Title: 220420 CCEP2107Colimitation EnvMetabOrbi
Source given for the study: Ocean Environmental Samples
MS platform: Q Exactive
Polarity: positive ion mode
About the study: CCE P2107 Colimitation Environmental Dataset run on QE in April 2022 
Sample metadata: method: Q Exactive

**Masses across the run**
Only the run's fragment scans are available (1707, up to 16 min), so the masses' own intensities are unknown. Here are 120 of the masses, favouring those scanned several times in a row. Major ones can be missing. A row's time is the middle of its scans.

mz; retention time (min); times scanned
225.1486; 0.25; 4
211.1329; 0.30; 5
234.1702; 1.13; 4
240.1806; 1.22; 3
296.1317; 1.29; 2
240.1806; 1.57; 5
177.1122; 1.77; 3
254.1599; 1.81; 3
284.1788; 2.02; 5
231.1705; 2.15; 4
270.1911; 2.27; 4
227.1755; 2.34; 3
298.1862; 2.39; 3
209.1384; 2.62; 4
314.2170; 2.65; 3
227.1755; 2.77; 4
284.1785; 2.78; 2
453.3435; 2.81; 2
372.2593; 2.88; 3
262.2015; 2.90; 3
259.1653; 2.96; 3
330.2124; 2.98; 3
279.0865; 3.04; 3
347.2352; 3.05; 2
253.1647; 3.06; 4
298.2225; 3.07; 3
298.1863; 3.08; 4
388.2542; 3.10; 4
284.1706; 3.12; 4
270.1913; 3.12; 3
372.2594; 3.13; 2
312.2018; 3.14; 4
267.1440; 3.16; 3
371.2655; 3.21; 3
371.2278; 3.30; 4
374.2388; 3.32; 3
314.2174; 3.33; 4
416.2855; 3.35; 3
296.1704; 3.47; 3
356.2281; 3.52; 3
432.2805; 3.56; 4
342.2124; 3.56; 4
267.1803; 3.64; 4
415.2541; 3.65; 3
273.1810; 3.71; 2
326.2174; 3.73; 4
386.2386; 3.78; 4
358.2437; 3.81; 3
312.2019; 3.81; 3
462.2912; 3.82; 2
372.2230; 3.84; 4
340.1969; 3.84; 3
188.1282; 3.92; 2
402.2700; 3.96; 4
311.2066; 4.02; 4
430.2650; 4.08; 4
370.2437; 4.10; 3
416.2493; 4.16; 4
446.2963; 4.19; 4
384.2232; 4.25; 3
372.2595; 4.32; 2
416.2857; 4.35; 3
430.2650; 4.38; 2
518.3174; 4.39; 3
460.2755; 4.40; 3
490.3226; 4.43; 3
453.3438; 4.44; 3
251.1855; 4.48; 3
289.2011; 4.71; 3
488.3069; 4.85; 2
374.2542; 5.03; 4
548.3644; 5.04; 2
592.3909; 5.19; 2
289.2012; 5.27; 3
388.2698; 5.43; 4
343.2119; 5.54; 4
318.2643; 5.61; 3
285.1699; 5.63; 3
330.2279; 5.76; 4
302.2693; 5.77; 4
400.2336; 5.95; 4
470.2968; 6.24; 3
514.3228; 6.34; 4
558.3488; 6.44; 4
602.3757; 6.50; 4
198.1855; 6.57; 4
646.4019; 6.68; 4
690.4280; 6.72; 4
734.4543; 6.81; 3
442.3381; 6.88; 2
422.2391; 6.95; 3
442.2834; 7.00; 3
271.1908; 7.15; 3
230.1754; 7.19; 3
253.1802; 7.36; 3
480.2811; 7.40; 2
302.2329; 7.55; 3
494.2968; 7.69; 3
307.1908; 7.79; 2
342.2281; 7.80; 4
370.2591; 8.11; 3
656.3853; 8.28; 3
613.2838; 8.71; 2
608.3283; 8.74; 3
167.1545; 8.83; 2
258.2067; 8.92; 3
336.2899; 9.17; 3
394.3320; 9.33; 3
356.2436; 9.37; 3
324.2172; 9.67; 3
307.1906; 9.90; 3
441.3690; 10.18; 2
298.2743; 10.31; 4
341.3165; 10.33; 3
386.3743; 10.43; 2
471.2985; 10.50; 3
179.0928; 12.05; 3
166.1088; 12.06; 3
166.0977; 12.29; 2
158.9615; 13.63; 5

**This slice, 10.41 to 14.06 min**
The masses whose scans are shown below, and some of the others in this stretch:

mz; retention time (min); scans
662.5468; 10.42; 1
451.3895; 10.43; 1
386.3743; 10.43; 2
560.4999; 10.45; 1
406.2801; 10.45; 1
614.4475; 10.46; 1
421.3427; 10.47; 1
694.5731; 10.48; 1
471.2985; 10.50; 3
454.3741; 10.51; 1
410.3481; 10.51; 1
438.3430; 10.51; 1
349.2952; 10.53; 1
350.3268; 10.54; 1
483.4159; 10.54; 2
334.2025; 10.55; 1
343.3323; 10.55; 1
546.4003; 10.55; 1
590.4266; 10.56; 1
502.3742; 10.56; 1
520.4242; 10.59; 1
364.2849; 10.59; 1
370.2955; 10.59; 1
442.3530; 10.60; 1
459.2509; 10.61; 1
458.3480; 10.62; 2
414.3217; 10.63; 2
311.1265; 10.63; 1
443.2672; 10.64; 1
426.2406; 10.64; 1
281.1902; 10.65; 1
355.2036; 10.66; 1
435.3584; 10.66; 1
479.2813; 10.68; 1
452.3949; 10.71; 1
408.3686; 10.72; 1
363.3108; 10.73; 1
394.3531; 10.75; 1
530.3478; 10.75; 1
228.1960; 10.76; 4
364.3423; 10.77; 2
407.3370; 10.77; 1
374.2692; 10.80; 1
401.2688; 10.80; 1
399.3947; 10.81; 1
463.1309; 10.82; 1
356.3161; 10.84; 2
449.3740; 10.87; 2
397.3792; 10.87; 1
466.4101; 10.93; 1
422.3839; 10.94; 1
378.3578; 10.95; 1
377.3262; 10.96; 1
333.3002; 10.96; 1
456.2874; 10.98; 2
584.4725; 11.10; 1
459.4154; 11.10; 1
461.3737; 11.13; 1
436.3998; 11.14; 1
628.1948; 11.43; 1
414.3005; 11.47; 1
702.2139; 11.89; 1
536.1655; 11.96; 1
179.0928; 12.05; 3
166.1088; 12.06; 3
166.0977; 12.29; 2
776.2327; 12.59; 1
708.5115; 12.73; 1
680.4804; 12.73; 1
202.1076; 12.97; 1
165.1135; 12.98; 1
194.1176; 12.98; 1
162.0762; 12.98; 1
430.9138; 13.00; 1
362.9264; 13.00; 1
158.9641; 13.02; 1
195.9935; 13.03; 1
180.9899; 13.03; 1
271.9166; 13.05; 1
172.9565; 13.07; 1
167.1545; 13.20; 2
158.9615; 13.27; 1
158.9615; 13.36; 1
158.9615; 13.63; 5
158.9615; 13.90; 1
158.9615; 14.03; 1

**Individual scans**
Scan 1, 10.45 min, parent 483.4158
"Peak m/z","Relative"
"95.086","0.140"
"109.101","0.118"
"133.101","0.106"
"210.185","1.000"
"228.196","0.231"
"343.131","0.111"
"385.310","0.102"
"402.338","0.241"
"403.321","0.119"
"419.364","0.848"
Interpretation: Tentative composition C28H55N2O4+. Confidence 0.61.
Fragment ions: m/z 95.086 C7H11+; m/z 109.101 C8H13+; m/z 210.185 C13H24NO+; m/z 228.196 C13H26NO2+; m/z 402.338 C26H44NO2+; m/z 419.364 C26H47N2O2+

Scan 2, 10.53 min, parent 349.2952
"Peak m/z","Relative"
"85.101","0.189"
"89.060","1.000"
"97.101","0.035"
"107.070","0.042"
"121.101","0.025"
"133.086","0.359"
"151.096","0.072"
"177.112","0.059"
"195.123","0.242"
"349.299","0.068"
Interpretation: C19H41O5+; most likely C19H40O5 as [M+H]+. No structure assigned. Confidence 0.99. Likely class: Organooxygen compounds.
Fragment ions: m/z 85.101 C6H13+; m/z 107.070 C4H11O3+; m/z 151.096 C6H15O4+; m/z 195.123 C8H19O5+; m/z 349.299 C19H41O5+ precursor
Ranked candidates for C19H40O5 [M+H]+: 2-[2-[2-(2-undecoxyethoxy)ethoxy]ethoxy]ethanol, CCCCCCCCCCCOCCOCCOCCOCCO (0.43); 2-[2-[2-[2-(3-methyldecoxy)ethoxy]ethoxy]ethoxy]ethanol, CCCCCCCC(C)CCOCCOCCOCCOCCO (0.06); 2-[2-[2-[2-(2-methyldecoxy)ethoxy]ethoxy]ethoxy]ethanol, CCCCCCCCC(C)COCCOCCOCCOCCO (0.05); 2-[2-[2-[2-(9-methyldecoxy)ethoxy]ethoxy]ethoxy]ethanol, CC(C)CCCCCCCCOCCOCCOCCOCCO (0.04); 2-[2-[2-[2-(4-methyldecoxy)ethoxy]ethoxy]ethoxy]ethanol, CCCCCCC(C)CCCOCCOCCOCCOCCO (0.03); something else (0.39)

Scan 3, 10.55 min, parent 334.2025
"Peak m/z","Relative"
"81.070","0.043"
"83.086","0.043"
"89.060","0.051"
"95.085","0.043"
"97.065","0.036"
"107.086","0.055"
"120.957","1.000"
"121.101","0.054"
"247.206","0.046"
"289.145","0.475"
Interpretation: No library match. No formula scored well. Neutral losses: C2H7N to 289.145. Small ions: 121.101 C9H13+, 107.086 C8H11+, 89.060 C4H9O2+.

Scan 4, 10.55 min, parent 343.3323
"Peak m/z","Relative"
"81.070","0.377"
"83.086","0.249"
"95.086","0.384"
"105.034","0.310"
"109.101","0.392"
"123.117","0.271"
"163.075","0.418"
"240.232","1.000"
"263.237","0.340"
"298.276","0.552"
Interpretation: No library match. No formula scored well. Neutral losses: C2H7N to 298.276. Small ions: 123.117 C9H15+, 109.101 C8H13+, 95.086 C7H11+, 83.086 C6H11+, 81.070 C6H9+.

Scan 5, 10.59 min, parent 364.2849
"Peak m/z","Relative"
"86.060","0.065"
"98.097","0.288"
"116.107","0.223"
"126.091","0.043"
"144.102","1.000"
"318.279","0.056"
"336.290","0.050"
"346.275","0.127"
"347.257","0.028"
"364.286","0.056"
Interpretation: Ion formula C22H38NO3+; adduct and structure open. Confidence 0.99.
Fragment ions: m/z 86.060 C4H8NO+; m/z 98.097 C6H12N+; m/z 116.107 C6H14NO+; m/z 126.091 C7H12NO+; m/z 144.102 C7H14NO2+; m/z 318.279 C21H36NO+ loss of CH2O2; m/z 336.290 C21H38NO2+ loss of CO; m/z 346.275 C22H36NO2+ loss of H2O; m/z 364.286 C22H38NO3+ precursor

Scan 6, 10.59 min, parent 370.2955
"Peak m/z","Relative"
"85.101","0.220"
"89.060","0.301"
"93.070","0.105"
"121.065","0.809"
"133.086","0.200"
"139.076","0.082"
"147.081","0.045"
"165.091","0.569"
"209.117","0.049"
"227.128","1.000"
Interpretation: C21H40NO4+; most likely C21H36O4 as [M+NH4]+. No structure assigned. Confidence 0.99. Likely class: Phenol ethers.
Fragment ions: m/z 85.101 C6H13+; m/z 93.070 C7H9+; m/z 121.065 C8H9O+; m/z 139.076 C8H11O2+; m/z 147.081 C10H11O+; m/z 165.091 C10H13O2+; m/z 227.128 C12H19O4+
Ranked candidates for C21H36O4 [M+NH4]+: CCCCCCC(C)(C)c1ccc(OCCOCCOCCO)cc1 (0.29); something else (0.71)

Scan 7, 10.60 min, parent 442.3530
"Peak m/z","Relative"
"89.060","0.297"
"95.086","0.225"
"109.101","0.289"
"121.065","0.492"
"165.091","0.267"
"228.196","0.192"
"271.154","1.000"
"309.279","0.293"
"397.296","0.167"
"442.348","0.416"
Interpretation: Ion formula C25H48NO5+; adduct and structure open. Confidence 1.00.
Fragment ions: m/z 95.086 C7H11+; m/z 109.101 C8H13+; m/z 121.065 C8H9O+; m/z 165.091 C10H13O2+; m/z 228.196 C13H26NO2+; m/z 271.154 C14H23O5+; m/z 309.279 C20H37O2+; m/z 397.296 C23H41O5+ loss of C2H7N; m/z 442.348 C25H48NO5+ precursor

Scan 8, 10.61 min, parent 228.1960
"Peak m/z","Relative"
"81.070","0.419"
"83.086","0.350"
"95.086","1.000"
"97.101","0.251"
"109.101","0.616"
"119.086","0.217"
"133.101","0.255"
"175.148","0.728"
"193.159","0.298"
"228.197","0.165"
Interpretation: Ion formula C13H26NO2+; adduct and structure open. Confidence 1.00. Likely class: Fatty Acyls.
Fragment ions: m/z 81.070 C6H9+; m/z 83.086 C6H11+; m/z 95.086 C7H11+; m/z 97.101 C7H13+; m/z 109.101 C8H13+; m/z 119.086 C9H11+; m/z 175.148 C13H19+ loss of 2 H2O + NH3; m/z 193.159 C13H21O+ loss of H2O + NH3; m/z 228.197 C13H26NO2+ precursor

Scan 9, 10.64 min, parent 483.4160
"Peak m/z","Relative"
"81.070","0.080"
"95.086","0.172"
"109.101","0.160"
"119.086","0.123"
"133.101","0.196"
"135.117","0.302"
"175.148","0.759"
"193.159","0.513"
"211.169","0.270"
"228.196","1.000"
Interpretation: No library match. Ranked ion formulas (unconfirmed): C28H55N2O4+ 0.87. Assuming C28H55N2O4+: assigned product ions: 228.196 C13H26NO2+, 211.169 C13H23O2+, 193.159 C13H21O+, 175.148 C13H19+, 135.117 C10H15+, 119.086 C9H11+, 109.101 C8H13+, 95.086 C7H11+, 81.070 C6H9+.

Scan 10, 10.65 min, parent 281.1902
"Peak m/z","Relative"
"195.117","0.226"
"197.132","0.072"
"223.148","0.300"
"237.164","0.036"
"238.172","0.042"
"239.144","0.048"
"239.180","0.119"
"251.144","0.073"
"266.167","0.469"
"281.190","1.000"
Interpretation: Ion formula C20H25O+; adduct and structure open. Confidence 1.00.
Fragment ions: m/z 195.117 C15H15+ loss of C5H10O; m/z 197.132 C15H17+ loss of C5H8O; m/z 223.148 C17H19+ loss of C3H6O; m/z 237.164 C18H21+ loss of C2H4O; m/z 239.144 C17H19O+ loss of C3H6; m/z 239.180 C18H23+ loss of C2H2O; m/z 251.144 C18H19O+ loss of C2H6; m/z 266.167 C19H22O+•; m/z 281.190 C20H25O+ precursor

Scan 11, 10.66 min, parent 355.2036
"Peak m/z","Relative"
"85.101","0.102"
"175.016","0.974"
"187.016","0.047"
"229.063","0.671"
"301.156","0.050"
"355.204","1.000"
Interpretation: C19H32O4P+; most likely C19H31O4P as [M+H]+. No structure assigned. Confidence 0.93. Likely class: Organic phosphoric acids and derivatives.
Fragment ions: m/z 85.101 C6H13+; m/z 175.016 C6H8O4P+; m/z 187.016 C7H8O4P+; m/z 229.063 C10H14O4P+; m/z 301.156 C15H26O4P+ loss of C4H6; m/z 355.204 C19H32O4P+ precursor

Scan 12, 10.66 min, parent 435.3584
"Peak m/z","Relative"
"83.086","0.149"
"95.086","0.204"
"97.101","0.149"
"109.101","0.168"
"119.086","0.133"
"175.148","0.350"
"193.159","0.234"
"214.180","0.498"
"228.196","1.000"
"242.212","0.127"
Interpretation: Tentative composition C26H47N2O3+. Confidence 0.79.
Fragment ions: m/z 83.086 C6H11+; m/z 95.086 C7H11+; m/z 97.101 C7H13+; m/z 109.101 C8H13+; m/z 119.086 C9H11+; m/z 175.148 C13H19+; m/z 193.159 C13H21O+; m/z 214.180 C12H24NO2+; m/z 228.196 C13H26NO2+; m/z 242.212 C14H28NO2+
Ranked candidates for C26H46N2O3 [M+H]+: CCC1C(O)C2C3CCC(C(C)CCNC(N)=O)C3(C)CCC2C2(C)CCC(O)CC12 (0.17); something else (0.83)

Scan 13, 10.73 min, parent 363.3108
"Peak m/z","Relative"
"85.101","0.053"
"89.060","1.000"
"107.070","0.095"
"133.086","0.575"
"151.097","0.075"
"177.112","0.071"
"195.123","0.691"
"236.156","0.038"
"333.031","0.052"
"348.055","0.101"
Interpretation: C20H43O5+; most likely C20H42O5 as [M+H]+. No structure assigned. Confidence 0.97. Likely class: Organooxygen compounds.
Fragment ions: m/z 85.101 C6H13+; m/z 107.070 C4H11O3+; m/z 151.097 C6H15O4+; m/z 195.123 C8H19O5+

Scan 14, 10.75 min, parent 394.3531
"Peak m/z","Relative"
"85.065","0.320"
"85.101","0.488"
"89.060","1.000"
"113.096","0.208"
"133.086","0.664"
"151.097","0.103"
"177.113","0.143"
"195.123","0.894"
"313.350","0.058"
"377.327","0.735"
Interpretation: C21H48NO5+; most likely C21H44O5 as [M+NH4]+. No structure assigned. Confidence 0.97. Likely class: Organooxygen compounds.
Fragment ions: m/z 85.065 C5H9O+; m/z 85.101 C6H13+; m/z 113.096 C7H13O+; m/z 151.097 C6H15O4+; m/z 195.123 C8H19O5+; m/z 377.327 C21H45O5+ loss of NH3
Ranked candidates for C21H44O5 [M+NH4]+: 2-[2-[2-(2-tridecoxyethoxy)ethoxy]ethoxy]ethanol, CCCCCCCCCCCCCOCCOCCOCCOCCO (0.39); 2-[2-[2-[2-(11-methyldodecoxy)ethoxy]ethoxy]ethoxy]ethanol, CC(C)CCCCCCCCCCOCCOCCOCCOCCO (0.11); CCCCCCCCCC(C)CCOCCOCCOCCOCCO (in silico) (0.03); something else (0.47)

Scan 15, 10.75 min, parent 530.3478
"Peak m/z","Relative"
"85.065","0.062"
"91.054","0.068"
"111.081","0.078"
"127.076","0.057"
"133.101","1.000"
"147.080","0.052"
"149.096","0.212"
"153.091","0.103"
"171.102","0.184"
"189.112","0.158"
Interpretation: Ion formula C31H48NO6+; adduct and structure open. Confidence 0.97. Likely class: Benzene and substituted derivatives.
Fragment ions: m/z 85.065 C5H9O+; m/z 91.054 C7H7+; m/z 111.081 C7H11O+; m/z 127.076 C7H11O2+; m/z 147.080 C10H11O+; m/z 149.096 C10H13O+; m/z 153.091 C9H13O2+; m/z 171.102 C9H15O3+; m/z 189.112 C9H17O4+

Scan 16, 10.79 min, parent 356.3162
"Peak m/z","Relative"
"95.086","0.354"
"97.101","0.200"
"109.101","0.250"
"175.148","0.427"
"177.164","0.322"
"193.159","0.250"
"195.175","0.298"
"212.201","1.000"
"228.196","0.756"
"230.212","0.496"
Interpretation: Ion formula C21H42NO3+; adduct and structure open. Confidence 0.94.
Fragment ions: m/z 95.086 C7H11+; m/z 97.101 C7H13+; m/z 109.101 C8H13+; m/z 175.148 C13H19+; m/z 177.164 C13H21+; m/z 193.159 C13H21O+; m/z 195.175 C13H23O+; m/z 212.201 C13H26NO+; m/z 228.196 C13H26NO2+; m/z 230.212 C13H28NO2+

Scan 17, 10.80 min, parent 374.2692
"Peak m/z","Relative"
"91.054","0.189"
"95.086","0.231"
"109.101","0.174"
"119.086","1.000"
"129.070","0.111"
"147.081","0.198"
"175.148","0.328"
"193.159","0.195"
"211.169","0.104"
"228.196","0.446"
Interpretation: C23H36NO3+; most likely C23H35NO3 as [M+H]+. No structure assigned. Confidence 0.86.
Fragment ions: m/z 91.054 C7H7+; m/z 95.086 C7H11+; m/z 109.101 C8H13+; m/z 119.086 C9H11+; m/z 129.070 C10H9+; m/z 147.081 C10H11O+; m/z 175.148 C13H19+; m/z 193.159 C13H21O+; m/z 211.169 C13H23O2+; m/z 228.196 C13H26NO2+

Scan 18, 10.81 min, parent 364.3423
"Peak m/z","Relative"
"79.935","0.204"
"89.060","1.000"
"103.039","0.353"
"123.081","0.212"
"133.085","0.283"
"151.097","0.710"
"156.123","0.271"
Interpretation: C20H46NO4+; most likely C20H42O4 as [M+NH4]+. No structure assigned. Confidence 0.75.
Fragment ions: m/z 103.039 C4H7O3+; m/z 123.081 C8H11O+; m/z 151.097 C6H15O4+
Ranked candidates for C20H42O4 [M+NH4]+: 2-[2-(2-tetradecoxyethoxy)ethoxy]ethanol, CCCCCCCCCCCCCCOCCOCCOCCO (0.51); 2-[2-(2-tetradecan-2-yloxyethoxy)ethoxy]ethanol, CCCCCCCCCCCCC(C)OCCOCCOCCO (0.05); something else (0.44)

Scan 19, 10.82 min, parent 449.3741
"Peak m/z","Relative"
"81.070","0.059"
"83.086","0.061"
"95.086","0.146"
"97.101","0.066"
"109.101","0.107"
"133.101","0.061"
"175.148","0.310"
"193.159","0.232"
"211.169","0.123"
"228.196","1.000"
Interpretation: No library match. Ranked ion formulas (unconfirmed): C27H49N2O3+ 0.87. If right, neutral C27H48N2O3, [M+H]+. Assuming C27H49N2O3+: fragment formulas: 228.196 C13H26NO2+, 211.169 C13H23O2+, 193.159 C13H21O+, 175.148 C13H19+, 109.101 C8H13+, 97.101 C7H13+, 95.086 C7H11+, 83.086 C6H11+, 81.070 C6H9+.

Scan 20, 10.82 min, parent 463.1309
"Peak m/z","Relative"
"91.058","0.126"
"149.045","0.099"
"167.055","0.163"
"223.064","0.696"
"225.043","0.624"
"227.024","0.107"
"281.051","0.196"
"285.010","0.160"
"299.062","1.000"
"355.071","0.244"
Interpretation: C23H25F3N2O5S, [M+H-2H2O]+, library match (level 2). SMILES CC1CN(c2ccc(OC(F)(F)F)cc2)CC(C)N1S(=O)(=O)c1cccc2c1CC(C(=O)O)C2.
Fragment ions: m/z 91.058 C4H11S+; m/z 299.062 C16H9F2N2O2+; m/z 355.071 C19H13F2N2OS+

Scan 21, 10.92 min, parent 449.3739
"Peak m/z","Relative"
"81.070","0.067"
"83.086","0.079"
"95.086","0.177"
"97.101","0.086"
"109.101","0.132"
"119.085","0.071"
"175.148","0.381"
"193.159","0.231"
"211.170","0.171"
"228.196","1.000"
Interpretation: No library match. Ranked ion formulas (unconfirmed): C27H49N2O3+ 0.83. If right, neutral C27H48N2O3, [M+H]+. Assuming C27H49N2O3+: fragments: 228.196 C13H26NO2+, 211.170 C13H23O2+, 193.159 C13H21O+, 175.148 C13H19+, 119.085 C9H11+, 109.101 C8H13+, 97.101 C7H13+, 95.086 C7H11+, 83.086 C6H11+, 81.070 C6H9+.

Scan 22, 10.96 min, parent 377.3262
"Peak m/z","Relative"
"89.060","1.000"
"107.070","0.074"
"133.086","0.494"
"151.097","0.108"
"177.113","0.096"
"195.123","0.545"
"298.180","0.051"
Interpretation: C21H45O5+; most likely C21H44O5 as [M+H]+. No structure assigned. Confidence 0.98. Likely class: Organooxygen compounds.
Fragment ions: m/z 107.070 C4H11O3+; m/z 151.097 C6H15O4+; m/z 195.123 C8H19O5+
Ranked candidates for C21H44O5 [M+H]+: 2-[2-[2-(2-tridecoxyethoxy)ethoxy]ethoxy]ethanol, CCCCCCCCCCCCCOCCOCCOCCOCCO (0.46); 2-[2-[2-[2-(11-methyldodecoxy)ethoxy]ethoxy]ethoxy]ethanol, CC(C)CCCCCCCCCCOCCOCCOCCOCCO (0.03); something else (0.51)

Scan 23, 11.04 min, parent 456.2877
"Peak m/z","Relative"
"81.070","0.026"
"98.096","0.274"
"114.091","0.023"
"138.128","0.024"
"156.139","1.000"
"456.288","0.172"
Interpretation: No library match. Ranked ion formulas (unconfirmed): C24H43NO5P+ 0.39. Small ions: 156.139 C9H18NO+, 98.096 C6H12N+.

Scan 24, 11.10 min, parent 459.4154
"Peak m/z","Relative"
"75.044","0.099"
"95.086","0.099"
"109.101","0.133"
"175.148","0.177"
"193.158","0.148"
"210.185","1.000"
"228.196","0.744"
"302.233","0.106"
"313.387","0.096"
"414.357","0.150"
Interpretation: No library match. Ranked ion formulas (unconfirmed): C26H55N2O4+ 0.51. Assuming C26H55N2O4+: peaks explained: 414.357 C24H48NO4+, 302.233 C16H32NO4+, 228.196 C13H26NO2+, 210.185 C13H24NO+, 193.158 C13H21O+, 175.148 C13H19+, 109.101 C8H13+, 95.086 C7H11+, 75.044 C3H7O2+. Neutral losses: C2H7N to 414.357.

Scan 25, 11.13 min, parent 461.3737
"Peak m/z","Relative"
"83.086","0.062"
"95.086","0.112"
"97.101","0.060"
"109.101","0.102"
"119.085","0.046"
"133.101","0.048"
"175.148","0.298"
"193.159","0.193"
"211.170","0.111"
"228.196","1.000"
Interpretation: Tentative composition C28H49N2O3+. Confidence 0.89.
Fragment ions: m/z 83.086 C6H11+; m/z 95.086 C7H11+; m/z 97.101 C7H13+; m/z 109.101 C8H13+; m/z 119.085 C9H11+; m/z 175.148 C13H19+; m/z 193.159 C13H21O+; m/z 211.170 C13H23O2+; m/z 228.196 C13H26NO2+

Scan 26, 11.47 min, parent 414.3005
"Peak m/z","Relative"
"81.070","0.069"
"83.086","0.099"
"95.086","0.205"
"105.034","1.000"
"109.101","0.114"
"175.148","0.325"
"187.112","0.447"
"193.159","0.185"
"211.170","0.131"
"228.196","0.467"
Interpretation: Ion formula C26H40NO3+; adduct and structure open. Confidence 0.99.
Fragment ions: m/z 81.070 C6H9+; m/z 83.086 C6H11+; m/z 95.086 C7H11+; m/z 105.034 C7H5O+; m/z 109.101 C8H13+; m/z 175.148 C13H19+; m/z 187.112 C13H15O+; m/z 193.159 C13H21O+; m/z 211.170 C13H23O2+; m/z 228.196 C13H26NO2+

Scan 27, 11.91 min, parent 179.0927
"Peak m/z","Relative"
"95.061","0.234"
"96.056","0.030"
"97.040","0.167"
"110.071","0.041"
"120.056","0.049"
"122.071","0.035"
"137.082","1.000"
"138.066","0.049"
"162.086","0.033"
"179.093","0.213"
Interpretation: Ion formula C8H11N4O+; adduct and structure open. Confidence 0.96.
Fragment ions: m/z 95.061 C5H7N2+ loss of C3H4N2O; m/z 97.040 C4H5N2O+ loss of C4H6N2; m/z 110.071 C5H8N3+ loss of C3H3NO; m/z 120.056 C6H6N3+ loss of C2H5NO; m/z 137.082 C6H9N4+ loss of C2H2O; m/z 138.066 C6H8N3O+ loss of C2H3N; m/z 179.093 C8H11N4O+ precursor

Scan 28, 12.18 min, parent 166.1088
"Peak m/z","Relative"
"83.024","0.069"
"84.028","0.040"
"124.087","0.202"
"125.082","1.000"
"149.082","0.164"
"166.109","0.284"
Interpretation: Ion formula C7H12N5+; adduct and structure open. Confidence 1.00.
Fragment ions: m/z 124.087 C6H10N3+ loss of CH2N2; m/z 125.082 C5H9N4+ loss of C2H3N; m/z 149.082 C7H9N4+ loss of NH3; m/z 166.109 C7H12N5+ precursor

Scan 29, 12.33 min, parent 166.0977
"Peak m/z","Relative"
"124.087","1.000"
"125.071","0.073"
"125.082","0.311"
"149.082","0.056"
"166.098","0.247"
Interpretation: C8H12N3O+; most likely C8H11N3O as [M+H]+. No structure assigned. Confidence 0.99. Likely class: Organonitrogen compounds.
Fragment ions: m/z 124.087 C6H10N3+ loss of C2H2O; m/z 125.071 C6H9N2O+ loss of C2H3N; m/z 166.098 C8H12N3O+ precursor
Ranked candidates for C8H11N3O [M+H]+: N-(2,5-dimethylpyrimidin-4-yl)acetamide, CC(=O)Nc1nc(C)ncc1C (in silico) (0.08); N-(2,6-dimethylpyrimidin-4-yl)acetamide, CC(=O)Nc1cc(C)nc(C)n1 (in silico) (0.06); N-(4,6-dimethylpyrimidin-2-yl)acetamide, CC(=O)Nc1nc(C)cc(C)n1 (0.06); something else (0.80)

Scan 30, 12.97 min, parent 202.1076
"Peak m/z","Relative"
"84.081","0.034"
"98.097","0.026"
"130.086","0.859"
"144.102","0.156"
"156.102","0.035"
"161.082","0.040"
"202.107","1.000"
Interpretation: Ion formula C9H16NO4+; adduct and structure open. Confidence 1.00. Likely class: Carboxylic acids and derivatives.
Fragment ions: m/z 130.086 C6H12NO2+ loss of C3H4O2; m/z 144.102 C7H14NO2+ loss of C2H2O2; m/z 156.102 C8H14NO2+ loss of CH2O2; m/z 202.107 C9H16NO4+ precursor

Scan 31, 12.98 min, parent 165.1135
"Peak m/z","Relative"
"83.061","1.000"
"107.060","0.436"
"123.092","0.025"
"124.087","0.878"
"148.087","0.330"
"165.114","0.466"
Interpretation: Ion formula C8H13N4+; adduct and structure open. Confidence 1.00.
Fragment ions: m/z 83.061 C4H7N2+ loss of C4H6N2; m/z 107.060 C6H7N2+ loss of C2H6N2; m/z 124.087 C6H10N3+ loss of C2H3N; m/z 148.087 C8H10N3+ loss of NH3; m/z 165.114 C8H13N4+ precursor

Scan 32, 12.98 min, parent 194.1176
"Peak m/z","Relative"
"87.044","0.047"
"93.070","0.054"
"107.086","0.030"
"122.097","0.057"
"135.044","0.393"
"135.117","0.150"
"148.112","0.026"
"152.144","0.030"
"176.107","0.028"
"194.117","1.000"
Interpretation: Ion formula C11H16NO2+; adduct and structure open. Confidence 0.99.
Fragment ions: m/z 87.044 C4H7O2+; m/z 93.070 C7H9+; m/z 107.086 C8H11+ loss of C3H5NO2; m/z 122.097 C8H12N+ loss of C3H4O2; m/z 135.044 C8H7O2+ loss of C3H9N; m/z 135.117 C10H15+ loss of CHNO2; m/z 148.112 C10H14N+ loss of CH2O2; m/z 176.107 C11H14NO+ loss of H2O; m/z 194.117 C11H16NO2+ precursor
Ranked candidates for C11H15NO2 [M+H]+: 2-phenyl-2-(propylamino)acetic acid, CCCNC(C(=O)O)c1ccccc1 (0.34); something else (0.66)

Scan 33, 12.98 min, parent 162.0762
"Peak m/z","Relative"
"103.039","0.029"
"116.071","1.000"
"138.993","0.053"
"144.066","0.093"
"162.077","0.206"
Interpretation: C6H12NO4+; most likely C6H11NO4 as [M+H]+. No structure assigned. Confidence 0.89.
Fragment ions: m/z 116.071 C5H10NO2+ loss of CH2O2; m/z 144.066 C6H10NO3+ loss of H2O; m/z 162.077 C6H12NO4+ precursor

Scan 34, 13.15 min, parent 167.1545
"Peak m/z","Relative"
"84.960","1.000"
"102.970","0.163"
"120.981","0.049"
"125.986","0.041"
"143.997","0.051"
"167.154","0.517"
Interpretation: Tentative composition C10H19N2+. The call may need more than this one scan. Some main peaks are unassigned, so the spectrum may be mixed.

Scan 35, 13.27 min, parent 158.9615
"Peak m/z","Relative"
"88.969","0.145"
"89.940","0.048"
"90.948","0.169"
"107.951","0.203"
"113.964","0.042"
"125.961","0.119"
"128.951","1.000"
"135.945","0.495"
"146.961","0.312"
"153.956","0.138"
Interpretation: Likely salt cluster ion. Confidence 0.80.

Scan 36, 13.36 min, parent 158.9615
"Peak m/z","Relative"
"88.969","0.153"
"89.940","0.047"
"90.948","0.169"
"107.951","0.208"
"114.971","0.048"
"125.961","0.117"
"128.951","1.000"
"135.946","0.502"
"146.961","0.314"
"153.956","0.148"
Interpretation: Likely salt cluster ion. Confidence 0.80.

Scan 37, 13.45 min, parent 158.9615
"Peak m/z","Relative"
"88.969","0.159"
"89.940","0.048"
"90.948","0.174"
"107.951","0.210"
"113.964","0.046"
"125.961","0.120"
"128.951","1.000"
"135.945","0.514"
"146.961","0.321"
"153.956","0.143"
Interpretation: Likely salt cluster ion. Confidence 0.80.

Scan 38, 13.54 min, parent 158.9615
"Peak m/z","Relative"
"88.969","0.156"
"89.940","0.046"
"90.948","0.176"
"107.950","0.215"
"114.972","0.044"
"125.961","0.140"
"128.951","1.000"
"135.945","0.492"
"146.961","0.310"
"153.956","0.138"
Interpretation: Likely salt cluster ion. Confidence 0.80.

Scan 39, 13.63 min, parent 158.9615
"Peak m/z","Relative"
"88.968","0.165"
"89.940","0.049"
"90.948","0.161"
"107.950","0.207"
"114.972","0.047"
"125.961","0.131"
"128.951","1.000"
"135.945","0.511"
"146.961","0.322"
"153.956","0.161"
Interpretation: Likely salt cluster ion. Confidence 0.80.

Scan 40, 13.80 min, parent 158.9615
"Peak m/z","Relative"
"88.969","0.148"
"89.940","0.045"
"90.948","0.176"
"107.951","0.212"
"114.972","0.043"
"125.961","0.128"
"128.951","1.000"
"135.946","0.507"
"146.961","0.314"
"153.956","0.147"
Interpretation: Likely salt cluster ion. Confidence 0.80.

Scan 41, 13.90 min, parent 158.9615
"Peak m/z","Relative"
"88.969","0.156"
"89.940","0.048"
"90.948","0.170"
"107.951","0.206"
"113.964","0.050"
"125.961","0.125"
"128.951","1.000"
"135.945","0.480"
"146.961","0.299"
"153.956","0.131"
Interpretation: Likely salt cluster ion. Confidence 0.80.

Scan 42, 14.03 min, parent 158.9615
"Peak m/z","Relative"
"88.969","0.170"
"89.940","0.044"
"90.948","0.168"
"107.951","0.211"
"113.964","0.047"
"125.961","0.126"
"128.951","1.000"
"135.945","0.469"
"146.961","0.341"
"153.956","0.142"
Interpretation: Likely salt cluster ion. Confidence 0.80.

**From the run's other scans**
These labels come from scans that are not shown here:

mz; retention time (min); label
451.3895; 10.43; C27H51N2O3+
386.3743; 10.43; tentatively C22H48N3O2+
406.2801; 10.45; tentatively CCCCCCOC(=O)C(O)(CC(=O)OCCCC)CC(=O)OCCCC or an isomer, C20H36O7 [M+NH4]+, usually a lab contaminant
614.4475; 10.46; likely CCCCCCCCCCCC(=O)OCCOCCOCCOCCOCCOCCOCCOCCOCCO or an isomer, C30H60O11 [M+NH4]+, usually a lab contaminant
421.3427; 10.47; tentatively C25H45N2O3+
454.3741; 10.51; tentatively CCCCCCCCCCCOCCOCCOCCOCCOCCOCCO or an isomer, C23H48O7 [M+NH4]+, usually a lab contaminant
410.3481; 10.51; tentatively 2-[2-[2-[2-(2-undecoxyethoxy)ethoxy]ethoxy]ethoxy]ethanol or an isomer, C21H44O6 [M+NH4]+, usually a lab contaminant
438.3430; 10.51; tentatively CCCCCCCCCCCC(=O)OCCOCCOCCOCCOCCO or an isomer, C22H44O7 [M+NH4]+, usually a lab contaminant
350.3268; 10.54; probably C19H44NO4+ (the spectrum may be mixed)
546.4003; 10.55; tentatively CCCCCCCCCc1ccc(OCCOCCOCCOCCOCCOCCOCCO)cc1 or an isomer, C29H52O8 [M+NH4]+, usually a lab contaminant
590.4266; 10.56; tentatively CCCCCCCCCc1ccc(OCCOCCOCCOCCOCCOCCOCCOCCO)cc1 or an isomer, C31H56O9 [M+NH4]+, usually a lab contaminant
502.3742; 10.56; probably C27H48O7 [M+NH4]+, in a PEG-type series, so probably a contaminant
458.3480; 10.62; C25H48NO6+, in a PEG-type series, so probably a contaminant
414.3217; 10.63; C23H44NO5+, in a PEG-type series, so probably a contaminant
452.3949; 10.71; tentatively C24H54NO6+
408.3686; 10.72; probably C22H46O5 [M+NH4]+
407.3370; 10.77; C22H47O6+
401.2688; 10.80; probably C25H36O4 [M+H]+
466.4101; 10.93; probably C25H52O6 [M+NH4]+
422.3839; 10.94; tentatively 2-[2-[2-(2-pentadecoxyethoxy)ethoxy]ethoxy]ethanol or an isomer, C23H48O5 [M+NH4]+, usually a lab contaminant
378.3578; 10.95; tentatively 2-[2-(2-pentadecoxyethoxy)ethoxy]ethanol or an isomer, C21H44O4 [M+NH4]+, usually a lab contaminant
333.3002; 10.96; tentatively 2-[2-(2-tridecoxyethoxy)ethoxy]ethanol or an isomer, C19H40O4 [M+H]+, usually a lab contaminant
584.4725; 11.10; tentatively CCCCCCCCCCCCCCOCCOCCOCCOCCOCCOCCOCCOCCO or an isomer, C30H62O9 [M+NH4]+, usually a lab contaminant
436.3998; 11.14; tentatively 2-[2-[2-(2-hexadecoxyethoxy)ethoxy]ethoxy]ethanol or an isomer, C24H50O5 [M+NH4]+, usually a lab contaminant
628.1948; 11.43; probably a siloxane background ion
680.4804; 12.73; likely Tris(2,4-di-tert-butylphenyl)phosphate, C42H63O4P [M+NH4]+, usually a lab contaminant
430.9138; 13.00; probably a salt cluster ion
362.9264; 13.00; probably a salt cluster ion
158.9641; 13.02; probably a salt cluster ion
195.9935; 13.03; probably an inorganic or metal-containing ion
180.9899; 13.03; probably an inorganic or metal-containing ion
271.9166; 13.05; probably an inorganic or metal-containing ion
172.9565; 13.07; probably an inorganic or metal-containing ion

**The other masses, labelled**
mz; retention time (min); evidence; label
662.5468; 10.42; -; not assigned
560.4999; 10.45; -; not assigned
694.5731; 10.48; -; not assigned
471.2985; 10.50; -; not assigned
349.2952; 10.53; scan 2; probably C19H40O5 [M+H]+
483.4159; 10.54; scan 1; tentatively C28H55N2O4+
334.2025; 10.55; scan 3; not assigned
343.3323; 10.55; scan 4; not assigned
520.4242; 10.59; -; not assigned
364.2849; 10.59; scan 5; C22H38NO3+
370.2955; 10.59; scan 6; probably C21H36O4 [M+NH4]+, in a PEG-type series, so probably a contaminant
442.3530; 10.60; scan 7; C25H48NO5+
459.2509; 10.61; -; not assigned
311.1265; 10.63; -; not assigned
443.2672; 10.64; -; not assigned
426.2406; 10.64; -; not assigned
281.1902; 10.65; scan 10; C20H25O+
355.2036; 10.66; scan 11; probably C19H31O4P [M+H]+
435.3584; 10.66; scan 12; tentatively C26H47N2O3+
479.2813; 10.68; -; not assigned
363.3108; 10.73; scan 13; probably C20H42O5 [M+H]+
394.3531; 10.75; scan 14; probably C21H44O5 [M+NH4]+
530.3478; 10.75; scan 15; C31H48NO6+
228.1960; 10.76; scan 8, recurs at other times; C13H26NO2+ (perhaps background, or a peak's tail)
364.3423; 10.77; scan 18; probably C20H42O4 [M+NH4]+
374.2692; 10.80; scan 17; probably C23H35NO3 [M+H]+
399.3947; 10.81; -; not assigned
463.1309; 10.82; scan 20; putatively CC1CN(c2ccc(OC(F)(F)F)cc2)CC(C)N1S(=O)(=O)c1cccc2c1CC(C(=O)O)C2, C23H25F3N2O5S [M+H-2H2O]+
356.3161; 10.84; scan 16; C21H42NO3+
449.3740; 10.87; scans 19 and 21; not assigned
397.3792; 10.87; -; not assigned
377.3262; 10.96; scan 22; probably C21H44O5 [M+H]+
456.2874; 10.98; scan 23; not assigned
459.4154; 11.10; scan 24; not assigned
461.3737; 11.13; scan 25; tentatively C28H49N2O3+
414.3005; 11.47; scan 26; C26H40NO3+
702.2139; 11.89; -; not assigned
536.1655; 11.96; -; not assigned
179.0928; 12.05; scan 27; C8H11N4O+
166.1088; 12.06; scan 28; C7H12N5+
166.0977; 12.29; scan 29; probably C8H11N3O [M+H]+
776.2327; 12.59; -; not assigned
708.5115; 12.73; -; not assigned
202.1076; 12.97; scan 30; C9H16NO4+
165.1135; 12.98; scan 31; C8H13N4+
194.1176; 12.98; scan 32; C11H16NO2+
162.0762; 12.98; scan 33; probably C6H11NO4 [M+H]+
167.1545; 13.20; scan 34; tentatively C10H19N2+ (the spectrum may be mixed)
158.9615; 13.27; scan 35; probably a salt cluster ion
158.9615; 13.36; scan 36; probably a salt cluster ion
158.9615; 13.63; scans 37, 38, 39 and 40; probably a salt cluster ion
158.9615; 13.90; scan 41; probably a salt cluster ion
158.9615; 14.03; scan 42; probably a salt cluster ion